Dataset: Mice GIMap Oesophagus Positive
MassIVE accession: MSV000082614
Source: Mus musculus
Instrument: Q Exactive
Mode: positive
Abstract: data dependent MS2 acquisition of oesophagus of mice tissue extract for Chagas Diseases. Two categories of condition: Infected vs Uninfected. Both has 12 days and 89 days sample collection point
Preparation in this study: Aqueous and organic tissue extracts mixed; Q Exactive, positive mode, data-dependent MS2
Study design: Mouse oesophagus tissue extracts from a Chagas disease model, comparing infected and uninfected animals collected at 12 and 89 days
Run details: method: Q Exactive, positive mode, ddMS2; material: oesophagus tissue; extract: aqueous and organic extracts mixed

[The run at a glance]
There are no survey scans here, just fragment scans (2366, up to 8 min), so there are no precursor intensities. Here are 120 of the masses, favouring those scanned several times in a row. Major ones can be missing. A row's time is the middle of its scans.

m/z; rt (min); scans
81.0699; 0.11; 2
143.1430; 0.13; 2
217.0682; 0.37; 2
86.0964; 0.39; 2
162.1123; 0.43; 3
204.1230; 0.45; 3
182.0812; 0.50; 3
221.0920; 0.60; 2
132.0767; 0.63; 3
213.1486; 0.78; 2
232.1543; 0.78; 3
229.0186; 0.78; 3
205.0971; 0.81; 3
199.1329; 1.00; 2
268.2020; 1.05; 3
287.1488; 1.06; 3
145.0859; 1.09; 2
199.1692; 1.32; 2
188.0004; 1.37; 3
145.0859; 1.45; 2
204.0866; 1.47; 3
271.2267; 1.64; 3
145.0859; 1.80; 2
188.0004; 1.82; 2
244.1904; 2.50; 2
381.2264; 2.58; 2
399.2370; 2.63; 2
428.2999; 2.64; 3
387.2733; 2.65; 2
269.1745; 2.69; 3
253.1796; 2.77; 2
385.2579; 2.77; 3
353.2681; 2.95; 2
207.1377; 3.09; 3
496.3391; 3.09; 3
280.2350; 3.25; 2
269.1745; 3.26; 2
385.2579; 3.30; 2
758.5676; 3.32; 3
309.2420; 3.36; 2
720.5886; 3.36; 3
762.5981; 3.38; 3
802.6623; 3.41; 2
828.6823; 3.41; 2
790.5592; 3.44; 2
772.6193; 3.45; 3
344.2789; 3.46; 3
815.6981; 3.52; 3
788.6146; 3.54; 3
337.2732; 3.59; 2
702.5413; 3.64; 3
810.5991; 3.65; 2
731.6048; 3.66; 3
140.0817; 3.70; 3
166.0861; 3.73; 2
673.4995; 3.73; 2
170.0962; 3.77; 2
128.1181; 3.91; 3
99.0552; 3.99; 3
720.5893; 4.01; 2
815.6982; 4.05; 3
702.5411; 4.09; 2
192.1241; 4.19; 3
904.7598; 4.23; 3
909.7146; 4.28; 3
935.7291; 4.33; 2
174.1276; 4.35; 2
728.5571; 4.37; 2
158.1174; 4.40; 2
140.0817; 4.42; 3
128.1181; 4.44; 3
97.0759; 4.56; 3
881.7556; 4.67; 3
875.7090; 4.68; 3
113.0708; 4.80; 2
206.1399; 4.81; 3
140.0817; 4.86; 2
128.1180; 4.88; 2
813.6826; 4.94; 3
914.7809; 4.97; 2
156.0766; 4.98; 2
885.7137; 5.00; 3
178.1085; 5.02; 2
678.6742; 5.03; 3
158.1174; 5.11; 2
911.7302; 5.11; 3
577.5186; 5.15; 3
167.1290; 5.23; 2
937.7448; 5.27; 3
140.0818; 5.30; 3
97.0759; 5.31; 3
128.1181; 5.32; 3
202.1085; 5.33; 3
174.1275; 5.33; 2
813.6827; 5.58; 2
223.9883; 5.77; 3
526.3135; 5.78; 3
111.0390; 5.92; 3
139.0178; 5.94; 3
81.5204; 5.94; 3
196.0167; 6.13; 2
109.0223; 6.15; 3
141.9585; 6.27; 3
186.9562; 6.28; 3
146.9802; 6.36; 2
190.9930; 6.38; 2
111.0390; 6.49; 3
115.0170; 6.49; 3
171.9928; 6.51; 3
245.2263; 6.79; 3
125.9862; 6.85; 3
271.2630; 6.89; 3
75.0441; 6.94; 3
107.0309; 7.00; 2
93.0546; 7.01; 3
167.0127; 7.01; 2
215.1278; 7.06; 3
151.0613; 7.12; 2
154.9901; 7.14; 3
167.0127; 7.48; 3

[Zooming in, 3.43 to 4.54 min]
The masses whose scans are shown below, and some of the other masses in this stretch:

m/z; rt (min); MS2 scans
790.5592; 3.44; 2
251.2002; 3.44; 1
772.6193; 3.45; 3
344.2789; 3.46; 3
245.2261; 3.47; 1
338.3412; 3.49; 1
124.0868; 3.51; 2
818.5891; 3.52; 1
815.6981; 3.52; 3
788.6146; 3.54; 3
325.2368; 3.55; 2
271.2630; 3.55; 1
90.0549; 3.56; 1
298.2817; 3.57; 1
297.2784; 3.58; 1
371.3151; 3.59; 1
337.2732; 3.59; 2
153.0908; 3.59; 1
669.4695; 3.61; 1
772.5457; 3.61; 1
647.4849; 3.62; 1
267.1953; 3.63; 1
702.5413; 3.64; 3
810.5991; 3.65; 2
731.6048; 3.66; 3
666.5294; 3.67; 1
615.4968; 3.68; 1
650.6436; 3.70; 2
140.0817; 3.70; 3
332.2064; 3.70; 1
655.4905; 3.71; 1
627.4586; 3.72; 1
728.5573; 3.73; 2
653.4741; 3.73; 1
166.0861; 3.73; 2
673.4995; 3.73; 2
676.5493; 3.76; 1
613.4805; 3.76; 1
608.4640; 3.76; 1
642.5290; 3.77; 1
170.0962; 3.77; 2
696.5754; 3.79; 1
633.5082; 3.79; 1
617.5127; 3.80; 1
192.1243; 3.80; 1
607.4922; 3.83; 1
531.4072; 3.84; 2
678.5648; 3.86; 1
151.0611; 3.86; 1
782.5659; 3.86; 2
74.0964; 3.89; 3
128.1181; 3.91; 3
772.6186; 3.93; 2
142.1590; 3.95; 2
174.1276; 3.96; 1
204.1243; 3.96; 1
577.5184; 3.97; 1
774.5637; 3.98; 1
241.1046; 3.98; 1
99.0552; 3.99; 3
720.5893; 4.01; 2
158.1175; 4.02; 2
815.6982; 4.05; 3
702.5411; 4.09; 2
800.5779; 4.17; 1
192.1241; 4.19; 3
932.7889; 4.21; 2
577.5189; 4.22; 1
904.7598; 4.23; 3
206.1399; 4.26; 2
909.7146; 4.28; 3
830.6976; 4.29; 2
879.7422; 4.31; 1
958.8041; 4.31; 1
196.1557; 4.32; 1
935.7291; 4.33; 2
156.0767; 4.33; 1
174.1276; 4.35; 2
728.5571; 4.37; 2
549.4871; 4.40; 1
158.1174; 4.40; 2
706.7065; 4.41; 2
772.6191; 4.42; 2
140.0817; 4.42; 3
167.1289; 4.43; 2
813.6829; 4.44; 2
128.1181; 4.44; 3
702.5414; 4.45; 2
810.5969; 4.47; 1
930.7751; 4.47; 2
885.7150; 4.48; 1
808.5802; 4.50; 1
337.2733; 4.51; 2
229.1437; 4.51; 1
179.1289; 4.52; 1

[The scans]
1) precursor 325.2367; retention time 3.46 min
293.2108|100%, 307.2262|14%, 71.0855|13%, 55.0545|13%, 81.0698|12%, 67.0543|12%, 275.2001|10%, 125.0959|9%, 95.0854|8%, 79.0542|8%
Composition C19H33O4+; not identified further. (p = 1.00).
Assigned peaks:
55.0545 = C4H7+
67.0543 = C5H7+
71.0855 = C5H11+
79.0542 = C6H7+
81.0698 = C6H9+
95.0854 = C7H11+
125.0959 = C8H13O+
275.2001 = C18H27O2+
293.2108 = C18H29O3+ (CH4O lost)
307.2262 = C19H31O3+ (H2O lost)

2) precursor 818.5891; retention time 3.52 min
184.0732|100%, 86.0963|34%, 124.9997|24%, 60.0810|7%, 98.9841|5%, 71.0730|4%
A weak lead: PC 36:2;O2, C44H84NO10P, [M+H]+. (p = 0.68).
Assigned peaks:
60.0810 = C3H10N+
86.0963 = C5H12N+
98.9841 = H4O4P+
124.9997 = C2H6O4P+
184.0732 = C5H15NO4P+

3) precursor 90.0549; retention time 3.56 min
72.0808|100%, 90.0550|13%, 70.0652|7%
Composition C3H8NO2+; not identified further. Some main peaks are unassigned, so the spectrum may be mixed.

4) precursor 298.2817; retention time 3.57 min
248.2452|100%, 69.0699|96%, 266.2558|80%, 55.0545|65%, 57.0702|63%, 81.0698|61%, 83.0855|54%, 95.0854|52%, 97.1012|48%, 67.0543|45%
Composition C19H37O2+; not identified further. (p = 0.98) Class: Fatty Acyls. What was isolated is the M+1 isotope of that ion.

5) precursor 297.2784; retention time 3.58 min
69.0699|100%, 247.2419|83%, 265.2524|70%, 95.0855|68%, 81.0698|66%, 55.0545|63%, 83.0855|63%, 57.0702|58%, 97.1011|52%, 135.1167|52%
A weak lead: FA 18:1 methyl ester, C19H36O2, [M+H]+. (p = 0.65).
Assigned peaks:
55.0545 = C4H7+
57.0702 = C4H9+
69.0699 = C5H9+
81.0698 = C6H9+
83.0855 = C6H11+
95.0855 = C7H11+
97.1011 = C7H13+
135.1167 = C10H15+
247.2419 = C18H31+
265.2524 = C18H33O+ (CH4O lost)

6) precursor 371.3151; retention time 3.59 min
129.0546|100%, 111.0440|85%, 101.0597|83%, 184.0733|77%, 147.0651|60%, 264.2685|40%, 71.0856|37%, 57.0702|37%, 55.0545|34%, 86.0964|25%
By mass alone: 147.0651 C6H11O4+, 129.0546 C6H9O3+, 111.0440 C6H7O2+, 101.0597 C5H9O2+, 86.0964 C5H12N+, 71.0856 C5H11+, 57.0702 C4H9+, 55.0545 C4H7+. Formula: undetermined. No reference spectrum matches.

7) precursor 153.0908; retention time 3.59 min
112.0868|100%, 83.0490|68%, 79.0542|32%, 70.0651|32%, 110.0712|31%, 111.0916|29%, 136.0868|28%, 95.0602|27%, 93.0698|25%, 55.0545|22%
Neutral losses: C2H4O2 to 93.0698. By mass alone: 136.0868 C7H10N3+, 112.0868 C5H10N3+, 111.0916 C6H11N2+, 110.0712 C5H8N3+, 95.0602 C5H7N2+, 93.0698 C7H9+, 83.0490 C5H7O+, 79.0542 C6H7+, 55.0545 C4H7+. Formula: undetermined. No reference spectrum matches.

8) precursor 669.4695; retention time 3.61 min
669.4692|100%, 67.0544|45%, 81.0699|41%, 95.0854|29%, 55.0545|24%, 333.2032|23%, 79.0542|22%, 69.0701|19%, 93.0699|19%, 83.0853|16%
Tentative composition C39H66NaO7+.
Assigned peaks:
55.0545 = C4H7+
67.0544 = C5H7+
69.0701 = C5H9+
79.0542 = C6H7+
81.0699 = C6H9+
83.0853 = C6H11+
93.0699 = C7H9+
95.0854 = C7H11+
333.2032 = C18H30NaO4+
669.4692 = C39H66NaO7+ (precursor)

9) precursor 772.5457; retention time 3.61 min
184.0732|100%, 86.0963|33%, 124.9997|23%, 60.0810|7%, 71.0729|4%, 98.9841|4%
Probably PC 34:3;O, C42H78NO9P, as [M+H]+. (p = 0.87).
Assigned peaks:
60.0810 = C3H10N+
86.0963 = C5H12N+
98.9841 = H4O4P+
124.9997 = C2H6O4P+
184.0732 = C5H15NO4P+

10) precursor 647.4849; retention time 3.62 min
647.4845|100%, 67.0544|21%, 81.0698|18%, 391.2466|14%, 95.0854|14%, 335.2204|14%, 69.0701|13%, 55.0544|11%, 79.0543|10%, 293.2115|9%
Tentative composition C37H68NaO7+.
Assigned peaks:
55.0544 = C4H7+
67.0544 = C5H7+
69.0701 = C5H9+
79.0543 = C6H7+
81.0698 = C6H9+
95.0854 = C7H11+
293.2115 = C18H29O3+
391.2466 = C21H36NaO5+
647.4845 = C37H68NaO7+ (precursor)

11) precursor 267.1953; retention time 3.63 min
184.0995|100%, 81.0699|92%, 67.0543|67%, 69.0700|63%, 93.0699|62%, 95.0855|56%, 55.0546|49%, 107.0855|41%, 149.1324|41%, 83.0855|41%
Tentative composition C16H27O3+. (p = 0.89).
Assigned peaks:
55.0546 = C4H7+
67.0543 = C5H7+
69.0700 = C5H9+
81.0699 = C6H9+
83.0855 = C6H11+
93.0699 = C7H9+
95.0855 = C7H11+
107.0855 = C8H11+
149.1324 = C11H17+

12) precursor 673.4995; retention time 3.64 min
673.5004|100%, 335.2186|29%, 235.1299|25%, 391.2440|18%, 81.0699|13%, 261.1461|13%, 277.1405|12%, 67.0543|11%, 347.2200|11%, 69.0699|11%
Tentative composition C39H70NaO7+. (p = 0.61).
Assigned peaks:
67.0543 = C5H7+
69.0699 = C5H9+
81.0699 = C6H9+
235.1299 = C12H20NaO3+
261.1461 = C14H22NaO3+
277.1405 = C14H22NaO4+
335.2186 = C18H32NaO4+
347.2200 = C19H32NaO4+
673.5004 = C39H70NaO7+ (precursor)

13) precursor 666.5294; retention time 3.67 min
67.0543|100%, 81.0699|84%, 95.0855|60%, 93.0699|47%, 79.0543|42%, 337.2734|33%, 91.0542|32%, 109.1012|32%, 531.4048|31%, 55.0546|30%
Ion C39H72NO7+, likely [M+NH4]+ of C39H68O7; structure open. This ion alone may not settle the call. (p = 0.78).
Assigned peaks:
55.0546 = C4H7+
67.0543 = C5H7+
79.0543 = C6H7+
81.0699 = C6H9+
91.0542 = C7H7+
93.0699 = C7H9+
95.0855 = C7H11+
109.1012 = C8H13+
337.2734 = C21H37O3+

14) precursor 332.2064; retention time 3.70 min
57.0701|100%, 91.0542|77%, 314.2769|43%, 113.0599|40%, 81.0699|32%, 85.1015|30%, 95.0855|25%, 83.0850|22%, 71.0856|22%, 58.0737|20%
By mass alone: 113.0599 C6H9O2+, 95.0855 C7H11+, 91.0542 C7H7+, 85.1015 C6H13+, 83.0850 C6H11+, 81.0699 C6H9+, 71.0856 C5H11+, 57.0701 C4H9+. Formula: undetermined. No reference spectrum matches.

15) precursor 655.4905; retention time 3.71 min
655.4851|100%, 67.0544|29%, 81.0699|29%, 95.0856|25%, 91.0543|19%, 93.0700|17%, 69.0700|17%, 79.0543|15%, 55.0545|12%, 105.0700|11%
By mass alone: 105.0700 C8H9+, 95.0856 C7H11+, 93.0700 C7H9+, 91.0543 C7H7+, 81.0699 C6H9+, 79.0543 C6H7+, 69.0700 C5H9+, 67.0544 C5H7+, 55.0545 C4H7+. Tentative formulas, best first: C41H67O6+, score 0.15. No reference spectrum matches.

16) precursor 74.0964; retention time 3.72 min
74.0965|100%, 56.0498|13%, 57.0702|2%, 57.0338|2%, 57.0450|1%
Tentative composition C4H12N+. Possibly formed in the source.

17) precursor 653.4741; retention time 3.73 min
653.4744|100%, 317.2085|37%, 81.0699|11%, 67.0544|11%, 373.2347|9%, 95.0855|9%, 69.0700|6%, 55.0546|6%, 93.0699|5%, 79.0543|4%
Tentative composition C39H66NaO6+.
Assigned peaks:
55.0546 = C4H7+
67.0544 = C5H7+
69.0700 = C5H9+
79.0543 = C6H7+
81.0699 = C6H9+
93.0699 = C7H9+
95.0855 = C7H11+
317.2085 = C18H30NaO3+
373.2347 = C21H34NaO4+
653.4744 = C39H66NaO6+ (precursor)

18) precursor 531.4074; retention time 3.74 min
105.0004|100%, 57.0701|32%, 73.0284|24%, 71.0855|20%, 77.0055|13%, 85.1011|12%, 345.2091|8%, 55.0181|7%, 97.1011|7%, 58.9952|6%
Likely CCCCCCCCCCCCOC(=O)CCSCCC(=O)OCCCCCCC(O)CCCCC or a close isomer (C30H58O5S, [M+H]+). (p = 0.87). Class: Carboxylic acids and derivatives.
Assigned peaks:
55.0181 = C3H3O+
57.0701 = C4H9+
58.9952 = C2H3S+
71.0855 = C5H11+
73.0284 = C3H5O2+
77.0055 = C2H5OS+
85.1011 = C6H13+
97.1011 = C7H13+
105.0004 = C3H5O2S+
345.2091 = C18H33O4S+

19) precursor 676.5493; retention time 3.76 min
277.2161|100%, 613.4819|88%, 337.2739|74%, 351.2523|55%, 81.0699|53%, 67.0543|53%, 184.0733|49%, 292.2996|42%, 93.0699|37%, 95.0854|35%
Tentative formulas, best first: C41H74NO6+, score 0.75. Under C41H74NO6+: assigned product ions: 613.4819 C39H65O5+, 351.2523 C21H35O4+, 337.2739 C21H37O3+, 292.2996 C20H38N+, 277.2161 C18H29O2+, 95.0854 C7H11+, 93.0699 C7H9+, 81.0699 C6H9+, 67.0543 C5H7+. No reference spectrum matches.

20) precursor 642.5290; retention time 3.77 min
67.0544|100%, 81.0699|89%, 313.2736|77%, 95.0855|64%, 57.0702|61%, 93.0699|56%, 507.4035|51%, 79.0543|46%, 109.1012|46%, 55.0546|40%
Tentative composition C37H72NO7+. This scan alone may not settle the call. (p = 0.57).
Assigned peaks:
55.0546 = C4H7+
57.0702 = C4H9+
67.0544 = C5H7+
79.0543 = C6H7+
81.0699 = C6H9+
93.0699 = C7H9+
95.0855 = C7H11+
109.1012 = C8H13+
313.2736 = C19H37O3+

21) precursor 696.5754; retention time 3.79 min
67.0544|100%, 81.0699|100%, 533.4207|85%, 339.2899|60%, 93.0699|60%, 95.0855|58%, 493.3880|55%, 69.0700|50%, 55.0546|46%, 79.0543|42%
By mass alone: 95.0855 C7H11+, 93.0699 C7H9+, 81.0699 C6H9+, 79.0543 C6H7+, 69.0700 C5H9+, 67.0544 C5H7+, 55.0546 C4H7+. Formula: undetermined. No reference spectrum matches.

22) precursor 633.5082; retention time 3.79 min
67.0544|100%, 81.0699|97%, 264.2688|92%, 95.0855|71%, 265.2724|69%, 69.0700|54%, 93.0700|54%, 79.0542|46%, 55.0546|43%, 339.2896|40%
Tentative composition C39H69O6+.
Assigned peaks:
55.0546 = C4H7+
67.0544 = C5H7+
69.0700 = C5H9+
79.0542 = C6H7+
81.0699 = C6H9+
93.0700 = C7H9+
95.0855 = C7H11+
339.2896 = C21H39O3+

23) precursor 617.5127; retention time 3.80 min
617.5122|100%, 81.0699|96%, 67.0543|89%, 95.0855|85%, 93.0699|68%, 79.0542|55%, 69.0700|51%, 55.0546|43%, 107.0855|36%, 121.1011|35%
Tentative composition C39H69O5+.
Assigned peaks:
55.0546 = C4H7+
67.0543 = C5H7+
69.0700 = C5H9+
79.0542 = C6H7+
81.0699 = C6H9+
93.0699 = C7H9+
95.0855 = C7H11+
107.0855 = C8H11+
617.5122 = C39H69O5+ (precursor)

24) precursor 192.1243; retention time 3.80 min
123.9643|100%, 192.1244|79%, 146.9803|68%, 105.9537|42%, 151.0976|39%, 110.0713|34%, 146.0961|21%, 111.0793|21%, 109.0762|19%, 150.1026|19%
Tentative composition C9H14N5+.

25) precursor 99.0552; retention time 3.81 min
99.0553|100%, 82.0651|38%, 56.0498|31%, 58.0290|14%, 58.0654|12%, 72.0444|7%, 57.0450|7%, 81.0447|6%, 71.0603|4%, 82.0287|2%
Composition C4H7N2O+; not identified further. (p = 1.00).
Assigned peaks:
56.0498 = C3H6N+ (HNCO lost)
57.0450 = C2H5N2+ (C2H2O lost)
58.0290 = C2H4NO+ (C2H3N lost)
71.0603 = C3H7N2+ (CO lost)
72.0444 = C3H6NO+ (HCN lost)
81.0447 = C4H5N2+ (H2O lost)
82.0287 = C4H4NO+ (NH3 lost)
99.0553 = C4H7N2O+ (precursor)

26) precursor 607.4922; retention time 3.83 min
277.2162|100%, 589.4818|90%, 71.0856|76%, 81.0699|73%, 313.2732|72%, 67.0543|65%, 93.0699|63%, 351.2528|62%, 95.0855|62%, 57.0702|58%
Tentative composition C37H67O6+.
Assigned peaks:
57.0702 = C4H9+
67.0543 = C5H7+
71.0856 = C5H11+
81.0699 = C6H9+
93.0699 = C7H9+
95.0855 = C7H11+
277.2162 = C18H29O2+
313.2732 = C19H37O3+
351.2528 = C21H35O4+
589.4818 = C37H65O5+ (H2O lost)

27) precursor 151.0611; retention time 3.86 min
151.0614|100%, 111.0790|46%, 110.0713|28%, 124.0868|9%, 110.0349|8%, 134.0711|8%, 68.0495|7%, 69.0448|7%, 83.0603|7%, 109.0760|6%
Tentative composition C6H7N4O+.

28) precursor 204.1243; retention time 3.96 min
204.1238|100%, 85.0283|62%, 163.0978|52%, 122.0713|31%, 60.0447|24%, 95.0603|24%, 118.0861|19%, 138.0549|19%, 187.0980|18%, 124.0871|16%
Tentative composition C10H14N5+. This scan alone may not settle the call. (p = 0.87).
Assigned peaks:
95.0603 = C5H7N2+
122.0713 = C6H8N3+ (C4H6N2 lost)
124.0871 = C6H10N3+ (C4H4N2 lost)
163.0978 = C8H11N4+ (C2H3N lost)
187.0980 = C10H11N4+ (NH3 lost)
204.1238 = C10H14N5+ (precursor)

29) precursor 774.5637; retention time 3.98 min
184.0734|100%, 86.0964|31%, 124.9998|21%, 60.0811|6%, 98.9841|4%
Ion C42H81NO9P+, likely [M+H]+ of C42H80NO9P; structure open. (p = 0.88). Class: Glycerophospholipids.
Assigned peaks:
60.0811 = C3H10N+
86.0964 = C5H12N+
98.9841 = H4O4P+
124.9998 = C2H6O4P+
184.0734 = C5H15NO4P+

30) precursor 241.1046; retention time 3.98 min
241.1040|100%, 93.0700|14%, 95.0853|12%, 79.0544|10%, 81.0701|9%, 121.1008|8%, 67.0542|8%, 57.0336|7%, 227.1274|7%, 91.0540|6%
By mass alone: 95.0853 C7H11+, 91.0540 C7H7+, 81.0701 C6H9+, 79.0544 C6H7+, 67.0542 C5H7+, 57.0336 C3H5O+. Tentative formulas, best first: C16H17S+, score 0.24. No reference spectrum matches.

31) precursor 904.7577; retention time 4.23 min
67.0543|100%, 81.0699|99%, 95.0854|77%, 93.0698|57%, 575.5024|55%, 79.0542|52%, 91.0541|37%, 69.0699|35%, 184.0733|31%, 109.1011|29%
By mass alone: 109.1011 C8H13+, 95.0854 C7H11+, 93.0698 C7H9+, 91.0541 C7H7+, 81.0699 C6H9+, 79.0542 C6H7+, 69.0699 C5H9+, 67.0543 C5H7+. Formula: undetermined. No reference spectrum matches.

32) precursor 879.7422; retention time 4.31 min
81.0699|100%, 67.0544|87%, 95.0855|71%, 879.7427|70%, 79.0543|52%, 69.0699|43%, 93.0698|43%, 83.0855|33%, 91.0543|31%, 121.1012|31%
Ion C55H100NaO6+, likely [M+Na]+ of C55H100O6; structure open. (p = 0.90). Class: Glycerolipids.
Assigned peaks:
67.0544 = C5H7+
69.0699 = C5H9+
79.0543 = C6H7+
81.0699 = C6H9+
83.0855 = C6H11+
91.0543 = C7H7+
93.0698 = C7H9+
95.0855 = C7H11+
879.7427 = C55H100NaO6+ (precursor)

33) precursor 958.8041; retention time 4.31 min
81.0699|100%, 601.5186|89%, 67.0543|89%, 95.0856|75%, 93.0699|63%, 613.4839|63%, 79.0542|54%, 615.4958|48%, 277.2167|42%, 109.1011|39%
By mass alone: 109.1011 C8H13+, 95.0856 C7H11+, 93.0699 C7H9+, 81.0699 C6H9+, 79.0542 C6H7+, 67.0543 C5H7+. Formula: undetermined. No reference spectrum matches.

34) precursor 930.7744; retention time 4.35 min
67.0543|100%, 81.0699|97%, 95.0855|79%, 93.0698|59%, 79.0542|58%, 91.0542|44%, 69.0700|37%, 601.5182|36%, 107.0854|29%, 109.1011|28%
Ion C57H104NO8+, likely [M+NH4]+ of C57H100O8; structure open. (p = 0.85).
Assigned peaks:
67.0543 = C5H7+
69.0700 = C5H9+
79.0542 = C6H7+
81.0699 = C6H9+
91.0542 = C7H7+
93.0698 = C7H9+
95.0855 = C7H11+
107.0854 = C8H11+
109.1011 = C8H13+
601.5182 = C39H69O4+

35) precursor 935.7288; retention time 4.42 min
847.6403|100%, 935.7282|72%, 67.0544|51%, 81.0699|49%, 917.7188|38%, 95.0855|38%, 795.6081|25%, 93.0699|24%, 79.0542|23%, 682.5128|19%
Tentative composition C57H100NaO8+.
Assigned peaks:
67.0544 = C5H7+
79.0542 = C6H7+
81.0699 = C6H9+
93.0699 = C7H9+
95.0855 = C7H11+
682.5128 = C41H71NaO6+•
795.6081 = C48H84NaO7+
847.6403 = C52H88NaO7+ (C5H12O lost)
917.7188 = C57H98NaO7+ (H2O lost)
935.7282 = C57H100NaO8+ (precursor)

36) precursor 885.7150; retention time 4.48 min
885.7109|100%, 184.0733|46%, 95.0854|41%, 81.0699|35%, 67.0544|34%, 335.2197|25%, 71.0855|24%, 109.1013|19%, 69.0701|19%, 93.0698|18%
By mass alone: 109.1013 C8H13+, 95.0854 C7H11+, 93.0698 C7H9+, 81.0699 C6H9+, 71.0855 C5H11+, 69.0701 C5H9+, 67.0544 C5H7+. Formula: undetermined. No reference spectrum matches.

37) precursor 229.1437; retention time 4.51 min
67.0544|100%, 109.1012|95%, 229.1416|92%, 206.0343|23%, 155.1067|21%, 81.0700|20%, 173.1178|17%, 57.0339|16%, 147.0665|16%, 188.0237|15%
By mass alone: 155.1067 C9H15O2+, 147.0665 C7H7N4+, 109.1012 C8H13+, 81.0700 C6H9+, 67.0544 C5H7+, 57.0339 C3H5O+. Tentative formulas, best first: C12H21O4+, score 0.47. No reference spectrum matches.

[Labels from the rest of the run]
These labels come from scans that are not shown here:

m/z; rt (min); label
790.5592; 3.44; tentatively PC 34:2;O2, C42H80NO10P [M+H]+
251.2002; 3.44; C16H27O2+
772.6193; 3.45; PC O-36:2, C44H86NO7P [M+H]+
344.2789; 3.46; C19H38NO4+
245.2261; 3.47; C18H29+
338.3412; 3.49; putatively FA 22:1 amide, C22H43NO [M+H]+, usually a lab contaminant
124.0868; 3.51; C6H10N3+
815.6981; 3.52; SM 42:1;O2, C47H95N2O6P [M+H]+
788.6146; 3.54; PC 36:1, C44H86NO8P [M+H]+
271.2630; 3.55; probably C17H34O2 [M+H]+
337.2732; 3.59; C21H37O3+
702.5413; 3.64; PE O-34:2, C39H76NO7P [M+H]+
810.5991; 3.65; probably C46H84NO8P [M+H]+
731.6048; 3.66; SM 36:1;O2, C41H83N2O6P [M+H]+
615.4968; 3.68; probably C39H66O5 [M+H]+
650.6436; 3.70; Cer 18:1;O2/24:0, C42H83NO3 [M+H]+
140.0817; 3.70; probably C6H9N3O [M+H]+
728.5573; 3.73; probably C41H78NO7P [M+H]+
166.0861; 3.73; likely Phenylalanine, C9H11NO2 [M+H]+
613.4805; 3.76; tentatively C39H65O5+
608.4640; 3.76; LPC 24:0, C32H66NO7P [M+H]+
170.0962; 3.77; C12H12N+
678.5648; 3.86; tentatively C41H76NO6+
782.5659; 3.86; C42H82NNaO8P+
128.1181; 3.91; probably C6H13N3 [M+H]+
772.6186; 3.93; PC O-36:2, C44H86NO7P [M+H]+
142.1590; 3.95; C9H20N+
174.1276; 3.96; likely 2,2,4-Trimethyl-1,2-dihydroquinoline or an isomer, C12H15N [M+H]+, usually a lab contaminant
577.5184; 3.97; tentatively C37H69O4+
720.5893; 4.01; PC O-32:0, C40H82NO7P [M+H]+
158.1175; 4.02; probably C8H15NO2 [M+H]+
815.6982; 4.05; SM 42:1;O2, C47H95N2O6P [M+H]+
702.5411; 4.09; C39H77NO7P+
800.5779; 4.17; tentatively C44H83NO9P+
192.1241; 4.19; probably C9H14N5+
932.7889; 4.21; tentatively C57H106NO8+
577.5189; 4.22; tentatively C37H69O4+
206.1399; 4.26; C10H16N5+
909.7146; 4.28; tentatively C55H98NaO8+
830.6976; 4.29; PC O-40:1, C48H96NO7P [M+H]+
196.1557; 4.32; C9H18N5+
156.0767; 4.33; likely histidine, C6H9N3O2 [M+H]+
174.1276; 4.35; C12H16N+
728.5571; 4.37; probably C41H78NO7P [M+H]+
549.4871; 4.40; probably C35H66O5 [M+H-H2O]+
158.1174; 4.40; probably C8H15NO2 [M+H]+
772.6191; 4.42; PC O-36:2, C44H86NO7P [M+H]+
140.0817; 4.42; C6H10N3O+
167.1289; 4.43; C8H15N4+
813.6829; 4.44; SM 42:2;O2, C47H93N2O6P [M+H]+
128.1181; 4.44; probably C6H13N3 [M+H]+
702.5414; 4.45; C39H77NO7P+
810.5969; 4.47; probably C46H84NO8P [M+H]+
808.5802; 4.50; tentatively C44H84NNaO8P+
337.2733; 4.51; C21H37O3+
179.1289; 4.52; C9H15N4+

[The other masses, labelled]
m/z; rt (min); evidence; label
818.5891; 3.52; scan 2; tentatively PC 36:2;O2, C44H84NO10P [M+H]+
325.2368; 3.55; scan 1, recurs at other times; C19H33O4+ (perhaps background, or a peak's tail)
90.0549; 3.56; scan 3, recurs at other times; probably C3H8NO2+ (the spectrum may be mixed) (perhaps background, or a peak's tail)
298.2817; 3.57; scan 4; perhaps an isotope peak of C19H37O2+
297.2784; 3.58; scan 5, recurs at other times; tentatively FA 18:1 methyl ester, C19H36O2 [M+H]+ (perhaps background, or a peak's tail)
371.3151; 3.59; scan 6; unassigned
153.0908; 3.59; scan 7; unassigned
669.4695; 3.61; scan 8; tentatively C39H66NaO7+
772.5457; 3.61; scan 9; likely PC 34:3;O, C42H78NO9P [M+H]+
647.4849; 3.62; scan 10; tentatively C37H68NaO7+
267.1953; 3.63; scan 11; tentatively C16H27O3+
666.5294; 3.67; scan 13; probably C39H68O7 [M+NH4]+
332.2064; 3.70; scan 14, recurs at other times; unassigned (perhaps background, or a peak's tail)
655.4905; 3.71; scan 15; unassigned
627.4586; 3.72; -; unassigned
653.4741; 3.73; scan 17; tentatively C39H66NaO6+
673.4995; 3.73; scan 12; tentatively C39H70NaO7+
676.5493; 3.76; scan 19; unassigned
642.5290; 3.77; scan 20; tentatively C37H72NO7+
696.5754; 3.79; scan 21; unassigned
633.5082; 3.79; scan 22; tentatively C39H69O6+
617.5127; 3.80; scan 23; tentatively C39H69O5+
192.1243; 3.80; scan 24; tentatively C9H14N5+
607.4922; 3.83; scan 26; tentatively C37H67O6+
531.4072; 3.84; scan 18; likely CCCCCCCCCCCCOC(=O)CCSCCC(=O)OCCCCCCC(O)CCCCC or an isomer, C30H58O5S [M+H]+, usually a lab contaminant
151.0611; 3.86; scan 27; tentatively C6H7N4O+
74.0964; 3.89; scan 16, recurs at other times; tentatively C4H12N+ (perhaps background, or a peak's tail)
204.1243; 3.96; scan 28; tentatively C10H14N5+
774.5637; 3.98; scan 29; probably C42H80NO9P [M+H]+
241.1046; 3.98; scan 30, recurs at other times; unassigned (perhaps background, or a peak's tail)
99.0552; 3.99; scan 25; C4H7N2O+
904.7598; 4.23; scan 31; unassigned
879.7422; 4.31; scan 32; probably C55H100O6 [M+Na]+
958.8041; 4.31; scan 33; unassigned
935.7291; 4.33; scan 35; tentatively C57H100NaO8+
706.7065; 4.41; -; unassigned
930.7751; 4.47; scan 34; probably C57H100O8 [M+NH4]+
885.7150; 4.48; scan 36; unassigned
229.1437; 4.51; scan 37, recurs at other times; unassigned (perhaps background, or a peak's tail)